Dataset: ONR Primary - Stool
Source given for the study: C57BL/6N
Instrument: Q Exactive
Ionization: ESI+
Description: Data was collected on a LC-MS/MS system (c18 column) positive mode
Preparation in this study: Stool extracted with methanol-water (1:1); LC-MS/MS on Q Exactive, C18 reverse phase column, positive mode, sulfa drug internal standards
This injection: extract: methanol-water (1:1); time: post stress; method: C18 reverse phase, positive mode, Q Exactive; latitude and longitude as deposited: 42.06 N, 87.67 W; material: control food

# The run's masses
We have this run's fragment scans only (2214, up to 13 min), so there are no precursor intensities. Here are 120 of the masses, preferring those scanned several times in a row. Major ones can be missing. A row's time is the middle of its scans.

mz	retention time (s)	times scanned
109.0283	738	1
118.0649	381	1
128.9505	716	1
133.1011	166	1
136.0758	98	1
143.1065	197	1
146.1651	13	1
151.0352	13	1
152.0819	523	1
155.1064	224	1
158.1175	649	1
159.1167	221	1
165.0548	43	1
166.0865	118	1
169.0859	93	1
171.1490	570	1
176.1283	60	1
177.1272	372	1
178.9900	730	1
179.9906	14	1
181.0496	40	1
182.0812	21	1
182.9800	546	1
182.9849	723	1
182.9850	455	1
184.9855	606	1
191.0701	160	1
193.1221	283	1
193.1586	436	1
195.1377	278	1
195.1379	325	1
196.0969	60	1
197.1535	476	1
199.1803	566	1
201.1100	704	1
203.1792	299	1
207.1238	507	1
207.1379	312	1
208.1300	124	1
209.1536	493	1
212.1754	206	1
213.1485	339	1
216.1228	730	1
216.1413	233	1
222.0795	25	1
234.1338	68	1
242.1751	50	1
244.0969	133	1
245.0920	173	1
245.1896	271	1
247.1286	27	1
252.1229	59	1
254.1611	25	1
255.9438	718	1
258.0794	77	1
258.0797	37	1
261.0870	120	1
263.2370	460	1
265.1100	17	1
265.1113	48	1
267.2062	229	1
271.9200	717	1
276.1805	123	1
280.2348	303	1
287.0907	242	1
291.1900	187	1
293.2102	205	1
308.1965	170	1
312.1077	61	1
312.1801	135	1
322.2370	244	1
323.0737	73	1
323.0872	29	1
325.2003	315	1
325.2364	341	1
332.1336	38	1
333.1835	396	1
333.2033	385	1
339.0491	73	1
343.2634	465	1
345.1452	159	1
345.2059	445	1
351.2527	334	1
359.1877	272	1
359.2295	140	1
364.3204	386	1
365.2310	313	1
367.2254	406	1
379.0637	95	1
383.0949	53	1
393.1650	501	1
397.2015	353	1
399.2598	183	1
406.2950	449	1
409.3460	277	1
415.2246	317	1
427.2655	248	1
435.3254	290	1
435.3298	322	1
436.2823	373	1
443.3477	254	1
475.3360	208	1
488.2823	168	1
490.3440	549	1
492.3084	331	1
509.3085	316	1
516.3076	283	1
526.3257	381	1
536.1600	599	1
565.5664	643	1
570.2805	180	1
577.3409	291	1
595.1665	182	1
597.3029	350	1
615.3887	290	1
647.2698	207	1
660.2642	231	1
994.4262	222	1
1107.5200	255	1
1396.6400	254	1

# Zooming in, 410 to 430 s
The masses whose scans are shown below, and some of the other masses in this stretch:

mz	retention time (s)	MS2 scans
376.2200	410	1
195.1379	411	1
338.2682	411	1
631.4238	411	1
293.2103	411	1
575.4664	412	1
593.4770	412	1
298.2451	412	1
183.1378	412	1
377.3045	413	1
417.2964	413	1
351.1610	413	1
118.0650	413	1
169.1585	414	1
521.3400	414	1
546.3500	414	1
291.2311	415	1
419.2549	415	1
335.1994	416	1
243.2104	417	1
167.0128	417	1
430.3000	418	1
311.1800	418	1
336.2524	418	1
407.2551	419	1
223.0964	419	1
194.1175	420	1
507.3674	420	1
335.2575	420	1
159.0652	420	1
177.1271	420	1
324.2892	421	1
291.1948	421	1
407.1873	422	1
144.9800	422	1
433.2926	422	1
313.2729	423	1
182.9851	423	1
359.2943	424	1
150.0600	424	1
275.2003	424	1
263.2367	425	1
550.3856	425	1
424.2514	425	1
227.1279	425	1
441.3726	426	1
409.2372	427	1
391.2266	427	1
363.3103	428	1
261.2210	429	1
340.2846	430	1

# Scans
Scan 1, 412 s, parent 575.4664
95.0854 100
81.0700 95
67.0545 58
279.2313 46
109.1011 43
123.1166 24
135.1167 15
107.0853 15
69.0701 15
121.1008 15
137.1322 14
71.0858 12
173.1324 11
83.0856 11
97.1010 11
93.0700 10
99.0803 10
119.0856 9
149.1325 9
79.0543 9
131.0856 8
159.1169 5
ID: The ion is C36H63O5+. This ion alone may not settle the call. (p = 0.97).
Annotated peaks:
279.2313 = C18H31O2+
173.1324 = C13H17+
159.1169 = C12H15+
149.1325 = C11H17+
137.1322 = C10H17+
135.1167 = C10H15+
131.0856 = C10H11+
123.1166 = C9H15+
121.1008 = C9H13+
119.0856 = C9H11+
109.1011 = C8H13+
107.0853 = C8H11+
99.0803 = C6H11O+
97.1010 = C7H13+
95.0854 = C7H11+
93.0700 = C7H9+
83.0856 = C6H11+
81.0700 = C6H9+
79.0543 = C6H7+
71.0858 = C5H11+
69.0701 = C5H9+
67.0545 = C5H7+

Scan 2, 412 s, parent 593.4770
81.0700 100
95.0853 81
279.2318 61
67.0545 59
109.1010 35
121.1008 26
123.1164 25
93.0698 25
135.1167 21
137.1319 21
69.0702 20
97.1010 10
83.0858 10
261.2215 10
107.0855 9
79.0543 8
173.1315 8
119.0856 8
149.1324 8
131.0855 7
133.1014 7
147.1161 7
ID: The ion is C36H65O6+. (p = 0.99).
Annotated peaks:
279.2318 = C18H31O2+
261.2215 = C18H29O+
173.1315 = C13H17+
149.1324 = C11H17+
147.1161 = C11H15+
137.1319 = C10H17+
135.1167 = C10H15+
133.1014 = C10H13+
131.0855 = C10H11+
123.1164 = C9H15+
121.1008 = C9H13+
119.0856 = C9H11+
109.1010 = C8H13+
107.0855 = C8H11+
97.1010 = C7H13+
95.0853 = C7H11+
93.0698 = C7H9+
83.0858 = C6H11+
81.0700 = C6H9+
79.0543 = C6H7+
69.0702 = C5H9+
67.0545 = C5H7+

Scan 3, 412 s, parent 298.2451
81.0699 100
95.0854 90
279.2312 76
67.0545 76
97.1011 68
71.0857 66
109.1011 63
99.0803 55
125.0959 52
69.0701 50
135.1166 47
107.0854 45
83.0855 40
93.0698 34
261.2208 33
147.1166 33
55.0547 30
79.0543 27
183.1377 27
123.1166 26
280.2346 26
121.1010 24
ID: The ion is C18H33O3+. What was isolated is the M+1 isotope of that ion. (p = 0.97)

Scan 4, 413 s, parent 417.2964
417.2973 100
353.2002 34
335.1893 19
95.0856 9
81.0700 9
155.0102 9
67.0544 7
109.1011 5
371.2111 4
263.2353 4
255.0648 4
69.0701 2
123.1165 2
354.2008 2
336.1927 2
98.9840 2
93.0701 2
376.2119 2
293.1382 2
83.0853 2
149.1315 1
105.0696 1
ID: Small ions: 123.1165 C9H15+, 109.1011 C8H13+, 95.0856 C7H11+, 81.0700 C6H9+, 69.0701 C5H9+, 67.0544 C5H7+. No confident formula. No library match.

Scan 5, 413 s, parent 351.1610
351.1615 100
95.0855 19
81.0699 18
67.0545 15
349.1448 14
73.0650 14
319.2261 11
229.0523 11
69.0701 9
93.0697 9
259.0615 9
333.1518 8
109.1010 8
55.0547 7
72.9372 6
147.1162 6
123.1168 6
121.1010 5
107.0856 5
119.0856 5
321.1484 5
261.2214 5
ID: Ion formula probably C19H27O4S+. This scan alone may not settle the call. (p = 0.61).
Structure candidates for C19H26O4S [M+H]+, most likely first:
Propargite, C#CCOS(=O)OC1CCCCC1Oc1ccc(C(C)(C)C)cc1: 27%
not listed: 73%
Annotated peaks:
351.1615 = C19H27O4S+ (precursor)
333.1518 = C19H25O3S+ (loss of H2O)
229.0523 = C10H13O4S+
147.1162 = C11H15+
123.1168 = C9H15+
121.1010 = C9H13+
119.0856 = C9H11+
109.1010 = C8H13+
107.0856 = C8H11+
95.0855 = C7H11+
93.0697 = C7H9+
81.0699 = C6H9+
73.0650 = C4H9O+
69.0701 = C5H9+
67.0545 = C5H7+
55.0547 = C4H7+

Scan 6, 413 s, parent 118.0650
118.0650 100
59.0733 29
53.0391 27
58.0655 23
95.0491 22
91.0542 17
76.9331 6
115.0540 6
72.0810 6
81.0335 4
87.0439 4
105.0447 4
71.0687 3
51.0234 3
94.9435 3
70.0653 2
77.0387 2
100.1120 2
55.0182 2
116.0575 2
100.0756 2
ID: The ion is C8H8N+.

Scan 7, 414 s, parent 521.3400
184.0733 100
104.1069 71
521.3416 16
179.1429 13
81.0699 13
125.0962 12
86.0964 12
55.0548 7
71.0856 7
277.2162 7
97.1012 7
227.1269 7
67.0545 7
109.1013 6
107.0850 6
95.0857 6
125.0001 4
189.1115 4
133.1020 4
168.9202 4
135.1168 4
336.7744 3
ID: Small ions: 125.0962 C8H13O+, 109.1013 C8H13+, 107.0850 C8H11+, 104.1069 C5H14NO+, 97.1012 C7H13+, 95.0857 C7H11+, 86.0964 C5H12N+, 81.0699 C6H9+, 71.0856 C5H11+, 67.0545 C5H7+, 55.0548 C4H7+. Often a marker: 104.1069 (choline); isomers are possible. Tentative formulas, best first: C29H49N2O4S+ 0.45. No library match.

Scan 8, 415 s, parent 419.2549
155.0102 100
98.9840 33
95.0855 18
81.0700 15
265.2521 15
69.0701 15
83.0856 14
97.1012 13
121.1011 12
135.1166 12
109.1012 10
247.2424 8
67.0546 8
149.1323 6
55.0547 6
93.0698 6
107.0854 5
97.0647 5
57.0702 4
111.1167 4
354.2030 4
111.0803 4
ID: Tentatively CPA(18:1(9Z)/0:0), CCCCCCCCC=CCCCCCCCC(=O)OCC1COP(=O)(O)O1 or a related isomer (C21H39O6P, [M+H]+). (p = 0.50). Likely class: Glycerophospholipids.
Annotated peaks:
265.2521 = C18H33O+
247.2424 = C18H31+
155.0102 = C3H8O5P+
149.1323 = C11H17+
135.1166 = C10H15+
121.1011 = C9H13+
111.1167 = C8H15+
111.0803 = C7H11O+
109.1012 = C8H13+
107.0854 = C8H11+
98.9840 = H4O4P+
97.1012 = C7H13+
97.0647 = C6H9O+
95.0855 = C7H11+
93.0698 = C7H9+
83.0856 = C6H11+
81.0700 = C6H9+
69.0701 = C5H9+
67.0546 = C5H7+
57.0702 = C4H9+
55.0547 = C4H7+

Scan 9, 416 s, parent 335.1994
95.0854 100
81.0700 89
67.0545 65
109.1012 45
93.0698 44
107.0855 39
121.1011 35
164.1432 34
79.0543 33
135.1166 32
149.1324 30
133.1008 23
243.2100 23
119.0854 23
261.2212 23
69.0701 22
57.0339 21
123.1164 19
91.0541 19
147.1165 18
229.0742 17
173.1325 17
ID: Tentative formulas, best first: C23H27O2+ 0.58; C15H31N2O4S+ 0.17. Assuming C23H27O2+: assigned ions: 173.1325 C13H17+, 149.1324 C11H17+, 147.1165 C11H15+, 135.1166 C10H15+, 133.1008 C10H13+, 123.1164 C9H15+, 121.1011 C9H13+, 119.0854 C9H11+, 109.1012 C8H13+, 107.0855 C8H11+, 95.0854 C7H11+, 93.0698 C7H9+, 91.0541 C7H7+, 81.0700 C6H9+, 79.0543 C6H7+, 69.0701 C5H9+, 67.0545 C5H7+, 57.0339 C3H5O+. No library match.

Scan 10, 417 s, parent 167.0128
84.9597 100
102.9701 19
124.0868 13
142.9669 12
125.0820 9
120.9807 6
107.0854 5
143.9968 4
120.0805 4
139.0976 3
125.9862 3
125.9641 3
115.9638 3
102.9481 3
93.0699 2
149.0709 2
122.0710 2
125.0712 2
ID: Probably not a sample metabolite as such: calcium adduct ion, CaC5H7N2O2+. (p = 0.86)

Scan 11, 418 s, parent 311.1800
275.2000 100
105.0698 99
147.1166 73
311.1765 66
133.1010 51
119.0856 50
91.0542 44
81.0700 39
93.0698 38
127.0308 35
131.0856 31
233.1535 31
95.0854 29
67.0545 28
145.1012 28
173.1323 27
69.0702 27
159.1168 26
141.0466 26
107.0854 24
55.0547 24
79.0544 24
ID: Small ions: 173.1323 C13H17+, 159.1168 C12H15+, 147.1166 C11H15+, 145.1012 C11H13+, 133.1010 C10H13+, 131.0856 C10H11+, 119.0856 C9H11+, 107.0854 C8H11+, 105.0698 C8H9+, 95.0854 C7H11+, 93.0698 C7H9+, 91.0542 C7H7+, 81.0700 C6H9+, 79.0544 C6H7+, 69.0702 C5H9+, 67.0545 C5H7+, 55.0547 C4H7+. Often a marker: 91.0542 (benzyl or tropylium); isomers are possible. No confident formula. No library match.

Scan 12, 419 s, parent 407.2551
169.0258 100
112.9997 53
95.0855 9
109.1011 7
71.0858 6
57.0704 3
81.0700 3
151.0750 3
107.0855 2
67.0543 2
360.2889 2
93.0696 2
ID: C20H40O6P+; most likely C20H39O6P as [M+H]+. No structure assigned. (p = 0.81).
Structure candidates, most likely first:
CCCCCCCCCCCCCCCC(=O)OCC1COP(=O)(OC)O1 as [M+H]+ (in silico): 16%
CCCCCCCCCCCCCCCC(=O)OCC(O)COP(=O)(O)OC as [M+H-H2O]+: 9%
not listed: 75%
Annotated peaks:
169.0258 = C4H10O5P+
112.9997 = CH6O4P+
109.1011 = C8H13+
95.0855 = C7H11+
71.0858 = C5H11+

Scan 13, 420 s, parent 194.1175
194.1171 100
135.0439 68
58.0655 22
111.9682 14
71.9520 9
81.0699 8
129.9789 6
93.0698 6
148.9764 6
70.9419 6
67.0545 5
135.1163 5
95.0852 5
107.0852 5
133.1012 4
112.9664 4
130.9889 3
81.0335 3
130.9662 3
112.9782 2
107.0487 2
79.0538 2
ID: C11H16NO2+; most likely C11H16NO2 as [M]+. No structure assigned. (p = 0.71).
Structure candidates for C11H16NO2 [M]+, most likely first:
(4-carboxyphenyl)methyl-trimethylazanium, C[N+](C)(C)Cc1ccc(C(=O)O)cc1: 53%
not listed: 47%
Annotated peaks:
194.1171 = C11H16NO2+ (precursor)
135.1163 = C10H15+ (loss of CHNO2)
135.0439 = C8H7O2+ (loss of C3H9N)
133.1012 = C10H13+ (loss of CH3NO2)
107.0852 = C8H11+ (loss of C3H5NO2)
95.0852 = C7H11+ (loss of C4H5NO2)
93.0698 = C7H9+
81.0699 = C6H9+
81.0335 = C5H5O+
67.0545 = C5H7+
58.0655 = C3H8N+

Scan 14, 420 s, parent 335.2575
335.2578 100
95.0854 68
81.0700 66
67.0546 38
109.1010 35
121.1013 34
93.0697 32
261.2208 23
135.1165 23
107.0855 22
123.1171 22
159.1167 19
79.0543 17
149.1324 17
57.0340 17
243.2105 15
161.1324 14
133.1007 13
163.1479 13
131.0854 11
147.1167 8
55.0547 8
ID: The ion is C21H35O3+. (p = 1.00).
Annotated peaks:
335.2578 = C21H35O3+ (precursor)
261.2208 = C18H29O+ (loss of C3H6O2)
243.2105 = C18H27+ (loss of C3H8O3)
163.1479 = C12H19+
161.1324 = C12H17+
159.1167 = C12H15+
149.1324 = C11H17+
147.1167 = C11H15+
135.1165 = C10H15+
133.1007 = C10H13+
131.0854 = C10H11+
123.1171 = C9H15+
121.1013 = C9H13+
109.1010 = C8H13+
107.0855 = C8H11+
95.0854 = C7H11+
93.0697 = C7H9+
81.0700 = C6H9+
79.0543 = C6H7+
67.0546 = C5H7+
57.0340 = C3H5O+
55.0547 = C4H7+

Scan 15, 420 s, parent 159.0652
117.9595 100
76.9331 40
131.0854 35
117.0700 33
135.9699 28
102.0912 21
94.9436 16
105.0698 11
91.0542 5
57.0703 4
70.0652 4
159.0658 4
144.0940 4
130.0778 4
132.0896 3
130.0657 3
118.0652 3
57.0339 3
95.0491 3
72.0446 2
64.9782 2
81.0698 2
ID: Likely inorganic or metal-containing ion. This scan alone may not settle the call. (p = 0.78)

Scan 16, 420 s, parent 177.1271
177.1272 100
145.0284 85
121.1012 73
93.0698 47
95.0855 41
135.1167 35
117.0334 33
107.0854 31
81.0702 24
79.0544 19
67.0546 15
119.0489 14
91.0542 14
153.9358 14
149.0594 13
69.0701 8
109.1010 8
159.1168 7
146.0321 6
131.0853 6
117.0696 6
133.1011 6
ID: The ion is C12H17O+. This ion alone may not settle the call. (p = 0.96).
Annotated peaks:
177.1272 = C12H17O+ (precursor)
159.1168 = C12H15+ (loss of H2O)
135.1167 = C10H15+ (loss of C2H2O)
133.1011 = C10H13+ (loss of C2H4O)
131.0853 = C10H11+ (loss of C2H6O)
121.1012 = C9H13+ (loss of C3H4O)
119.0489 = C8H7O+ (loss of C4H10)
117.0696 = C9H9+ (loss of C3H8O)
109.1010 = C8H13+ (loss of C4H4O)
107.0854 = C8H11+ (loss of C4H6O)
95.0855 = C7H11+ (loss of C5H6O)
93.0698 = C7H9+ (loss of C5H8O)
91.0542 = C7H7+ (loss of C5H10O)
81.0702 = C6H9+ (loss of C6H8O)
79.0544 = C6H7+ (loss of C6H10O)
69.0701 = C5H9+
67.0546 = C5H7+

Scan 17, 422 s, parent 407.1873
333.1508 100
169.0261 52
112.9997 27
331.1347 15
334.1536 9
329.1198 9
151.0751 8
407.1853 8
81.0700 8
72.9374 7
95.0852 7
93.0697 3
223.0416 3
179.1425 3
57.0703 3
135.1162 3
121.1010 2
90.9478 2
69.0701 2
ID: Small ions: 95.0852 C7H11+, 81.0700 C6H9+. No confident formula. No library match.

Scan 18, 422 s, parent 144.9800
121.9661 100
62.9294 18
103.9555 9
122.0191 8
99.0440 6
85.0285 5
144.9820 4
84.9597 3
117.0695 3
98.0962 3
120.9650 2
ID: Likely inorganic or metal-containing ion. (p = 0.80)

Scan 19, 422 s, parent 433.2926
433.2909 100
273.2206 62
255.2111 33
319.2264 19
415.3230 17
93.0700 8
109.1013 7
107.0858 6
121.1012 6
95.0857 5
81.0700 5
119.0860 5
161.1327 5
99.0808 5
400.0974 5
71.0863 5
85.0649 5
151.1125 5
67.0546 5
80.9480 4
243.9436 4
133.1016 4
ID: Small ions: 161.1327 C12H17+, 133.1016 C10H13+, 121.1012 C9H13+, 119.0860 C9H11+, 109.1013 C8H13+, 107.0858 C8H11+, 99.0808 C6H11O+, 95.0857 C7H11+, 93.0700 C7H9+, 85.0649 C5H9O+, 81.0700 C6H9+, 67.0546 C5H7+. Tentative formulas, best first: C26H41O5+ 0.19. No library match.

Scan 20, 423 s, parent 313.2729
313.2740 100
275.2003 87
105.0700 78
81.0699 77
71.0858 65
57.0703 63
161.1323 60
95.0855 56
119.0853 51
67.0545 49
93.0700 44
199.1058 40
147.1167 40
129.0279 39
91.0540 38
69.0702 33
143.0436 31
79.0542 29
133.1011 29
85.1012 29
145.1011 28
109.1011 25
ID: Ion formula probably C19H37O3+. (p = 0.80).
Annotated peaks:
313.2740 = C19H37O3+ (precursor)
161.1323 = C12H17+
147.1167 = C11H15+
145.1011 = C11H13+
133.1011 = C10H13+
119.0853 = C9H11+
109.1011 = C8H13+
105.0700 = C8H9+
95.0855 = C7H11+
93.0700 = C7H9+
91.0540 = C7H7+
85.1012 = C6H13+
81.0699 = C6H9+
79.0542 = C6H7+
71.0858 = C5H11+
69.0702 = C5H9+
67.0545 = C5H7+
57.0703 = C4H9+

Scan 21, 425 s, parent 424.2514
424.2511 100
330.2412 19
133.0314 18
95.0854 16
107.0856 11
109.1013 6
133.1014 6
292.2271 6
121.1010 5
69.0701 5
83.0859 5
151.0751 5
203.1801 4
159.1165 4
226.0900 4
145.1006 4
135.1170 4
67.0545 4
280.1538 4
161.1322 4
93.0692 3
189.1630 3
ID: Ion formula probably C23H38NO4S+. (p = 0.80).
Annotated peaks:
424.2511 = C23H38NO4S+ (precursor)
330.2412 = C21H32NO2+ (loss of C2H6O2S)
292.2271 = C18H30NO2+
280.1538 = C15H22NO4+
226.0900 = C11H16NO2S+
203.1801 = C15H23+
189.1630 = C14H21+
161.1322 = C12H17+
159.1165 = C12H15+
151.0751 = C9H11O2+
145.1006 = C11H13+
135.1170 = C10H15+
133.1014 = C10H13+
133.0314 = C5H9O2S+
121.1010 = C9H13+
109.1013 = C8H13+
107.0856 = C8H11+
95.0854 = C7H11+
93.0692 = C7H9+
83.0859 = C6H11+
69.0701 = C5H9+
67.0545 = C5H7+

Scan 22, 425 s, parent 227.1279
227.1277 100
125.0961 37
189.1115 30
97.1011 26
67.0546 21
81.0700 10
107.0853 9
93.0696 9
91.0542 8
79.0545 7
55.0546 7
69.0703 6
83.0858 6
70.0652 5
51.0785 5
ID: Precursor loses C6H10O4 to 81.0700. Small ions: 125.0961 C8H13O+, 107.0853 C8H11+, 97.1011 C7H13+, 93.0696 C7H9+, 91.0542 C7H7+, 83.0858 C6H11+, 81.0700 C6H9+, 79.0545 C6H7+, 70.0652 C4H8N+, 69.0703 C5H9+, 67.0546 C5H7+, 55.0546 C4H7+. Often a marker: 91.0542 (benzyl or tropylium); isomers are possible. No confident formula. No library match.

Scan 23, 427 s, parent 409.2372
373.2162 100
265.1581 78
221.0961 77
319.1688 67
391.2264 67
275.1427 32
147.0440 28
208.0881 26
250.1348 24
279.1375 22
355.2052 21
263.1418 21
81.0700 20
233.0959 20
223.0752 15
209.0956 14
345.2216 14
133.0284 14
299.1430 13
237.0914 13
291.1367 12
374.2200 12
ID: Ion formula probably C26H33O4+. (p = 0.74).
Annotated peaks:
391.2264 = C26H31O3+ (loss of H2O)
373.2162 = C26H29O2+ (loss of 2 H2O)
355.2052 = C26H27O+ (loss of 3 H2O)
345.2216 = C25H29O+ (loss of CH2O2 + H2O)
319.1688 = C22H23O2+ (loss of C4H10O2)
291.1367 = C20H19O2+
279.1375 = C19H19O2+
275.1427 = C20H19O+
265.1581 = C19H21O+
263.1418 = C19H19O+
250.1348 = C18H18O+•
237.0914 = C16H13O2+
233.0959 = C17H13O+
223.0752 = C15H11O2+
221.0961 = C16H13O+
209.0956 = C15H13O+
208.0881 = C15H12O+•
147.0440 = C9H7O2+
133.0284 = C8H5O2+
81.0700 = C6H9+

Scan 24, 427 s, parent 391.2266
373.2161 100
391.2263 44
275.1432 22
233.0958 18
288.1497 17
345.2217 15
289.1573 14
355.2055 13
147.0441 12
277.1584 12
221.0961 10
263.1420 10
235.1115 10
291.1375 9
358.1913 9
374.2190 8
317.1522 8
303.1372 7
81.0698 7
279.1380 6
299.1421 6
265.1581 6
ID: Ion formula probably C26H31O3+. (p = 0.73).
Annotated peaks:
391.2263 = C26H31O3+ (precursor)
373.2161 = C26H29O2+ (loss of H2O)
355.2055 = C26H27O+ (loss of 2 H2O)
345.2217 = C25H29O+ (loss of CH2O2)
317.1522 = C22H21O2+ (loss of C4H10O)
303.1372 = C21H19O2+ (loss of C5H12O)
291.1375 = C20H19O2+
289.1573 = C21H21O+
288.1497 = C21H20O+•
279.1380 = C19H19O2+
277.1584 = C20H21O+
275.1432 = C20H19O+
265.1581 = C19H21O+
263.1420 = C19H19O+
235.1115 = C17H15O+
233.0958 = C17H13O+
221.0961 = C16H13O+
147.0441 = C9H7O2+
81.0698 = C6H9+

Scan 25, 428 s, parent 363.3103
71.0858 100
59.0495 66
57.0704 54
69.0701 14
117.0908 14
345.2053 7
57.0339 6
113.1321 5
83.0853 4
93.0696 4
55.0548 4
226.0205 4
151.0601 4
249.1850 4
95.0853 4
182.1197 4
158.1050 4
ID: C20H43O5+; most likely C20H42O5 as [M+H]+. No structure assigned. (p = 0.94). Likely class: Organooxygen compounds.
Structure candidates for C20H42O5 [M+H]+, most likely first:
CCCCC(CC)COCC(C)OCC(C)OCC(C)OCC(C)O: 16%
CCCCCCCCOCC(C)OCC(C)OCC(C)OCC(C)O: 14%
3,6,9,12-Tetraoxatetracosan-1-ol, CCCCCCCCCCCCOCCOCCOCCOCCO: 7%
2-[2-[2-(2-octoxypropoxy)propoxy]propoxy]propan-1-ol, CCCCCCCCOC(C)COC(C)COC(C)COC(C)CO: 4%
CCCCC(CC)COC(C)COC(C)COC(C)COC(C)CO: 3%
not listed: 56%
Annotated peaks:
117.0908 = C6H13O2+
113.1321 = C8H17+
93.0696 = C7H9+
83.0853 = C6H11+
71.0858 = C5H11+
69.0701 = C5H9+
59.0495 = C3H7O+
57.0704 = C4H9+
57.0339 = C3H5O+
55.0548 = C4H7+

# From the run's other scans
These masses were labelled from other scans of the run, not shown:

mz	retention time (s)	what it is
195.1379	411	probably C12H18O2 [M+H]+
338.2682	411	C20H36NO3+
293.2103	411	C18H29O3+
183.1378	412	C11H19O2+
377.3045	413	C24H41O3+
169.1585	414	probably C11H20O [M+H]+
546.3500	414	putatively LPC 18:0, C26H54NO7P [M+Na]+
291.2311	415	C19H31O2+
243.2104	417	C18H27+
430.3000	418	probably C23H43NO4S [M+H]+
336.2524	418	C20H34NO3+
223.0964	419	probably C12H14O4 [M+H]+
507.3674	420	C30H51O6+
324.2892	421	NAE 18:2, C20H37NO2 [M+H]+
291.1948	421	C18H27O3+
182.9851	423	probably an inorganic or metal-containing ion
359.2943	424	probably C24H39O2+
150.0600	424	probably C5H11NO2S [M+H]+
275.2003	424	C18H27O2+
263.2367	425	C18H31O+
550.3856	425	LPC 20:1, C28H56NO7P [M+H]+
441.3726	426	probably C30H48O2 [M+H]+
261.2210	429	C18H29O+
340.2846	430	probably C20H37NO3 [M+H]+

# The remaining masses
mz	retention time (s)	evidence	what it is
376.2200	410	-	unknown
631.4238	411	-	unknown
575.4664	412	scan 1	probably C36H63O5+
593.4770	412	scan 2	C36H65O6+
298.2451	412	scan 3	perhaps an isotope peak of C18H33O3+
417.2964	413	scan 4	unknown
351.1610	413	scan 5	tentatively C19H27O4S+
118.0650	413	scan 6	probably C8H8N+
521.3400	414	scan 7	unknown
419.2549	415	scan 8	tentatively CPA(18:1(9Z)/0:0) or an isomer, C21H39O6P [M+H]+
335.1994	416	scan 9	unknown
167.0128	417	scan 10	probably a calcium adduct ion
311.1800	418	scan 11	unknown
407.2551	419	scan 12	probably C20H39O6P [M+H]+
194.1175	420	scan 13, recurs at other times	probably C11H16NO2 [M]+ (perhaps background, or a peak's tail)
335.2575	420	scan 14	C21H35O3+
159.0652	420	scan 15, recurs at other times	probably an inorganic or metal-containing ion (perhaps background, or a peak's tail)
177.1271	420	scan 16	probably C12H17O+
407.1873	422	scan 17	unknown
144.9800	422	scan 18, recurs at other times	probably an inorganic or metal-containing ion (perhaps background, or a peak's tail)
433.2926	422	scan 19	unknown
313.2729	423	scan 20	tentatively C19H37O3+
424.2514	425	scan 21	tentatively C23H38NO4S+
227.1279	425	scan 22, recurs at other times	unknown (perhaps background, or a peak's tail)
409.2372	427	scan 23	tentatively C26H33O4+
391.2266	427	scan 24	tentatively C26H31O3+
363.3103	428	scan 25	probably C20H42O5 [M+H]+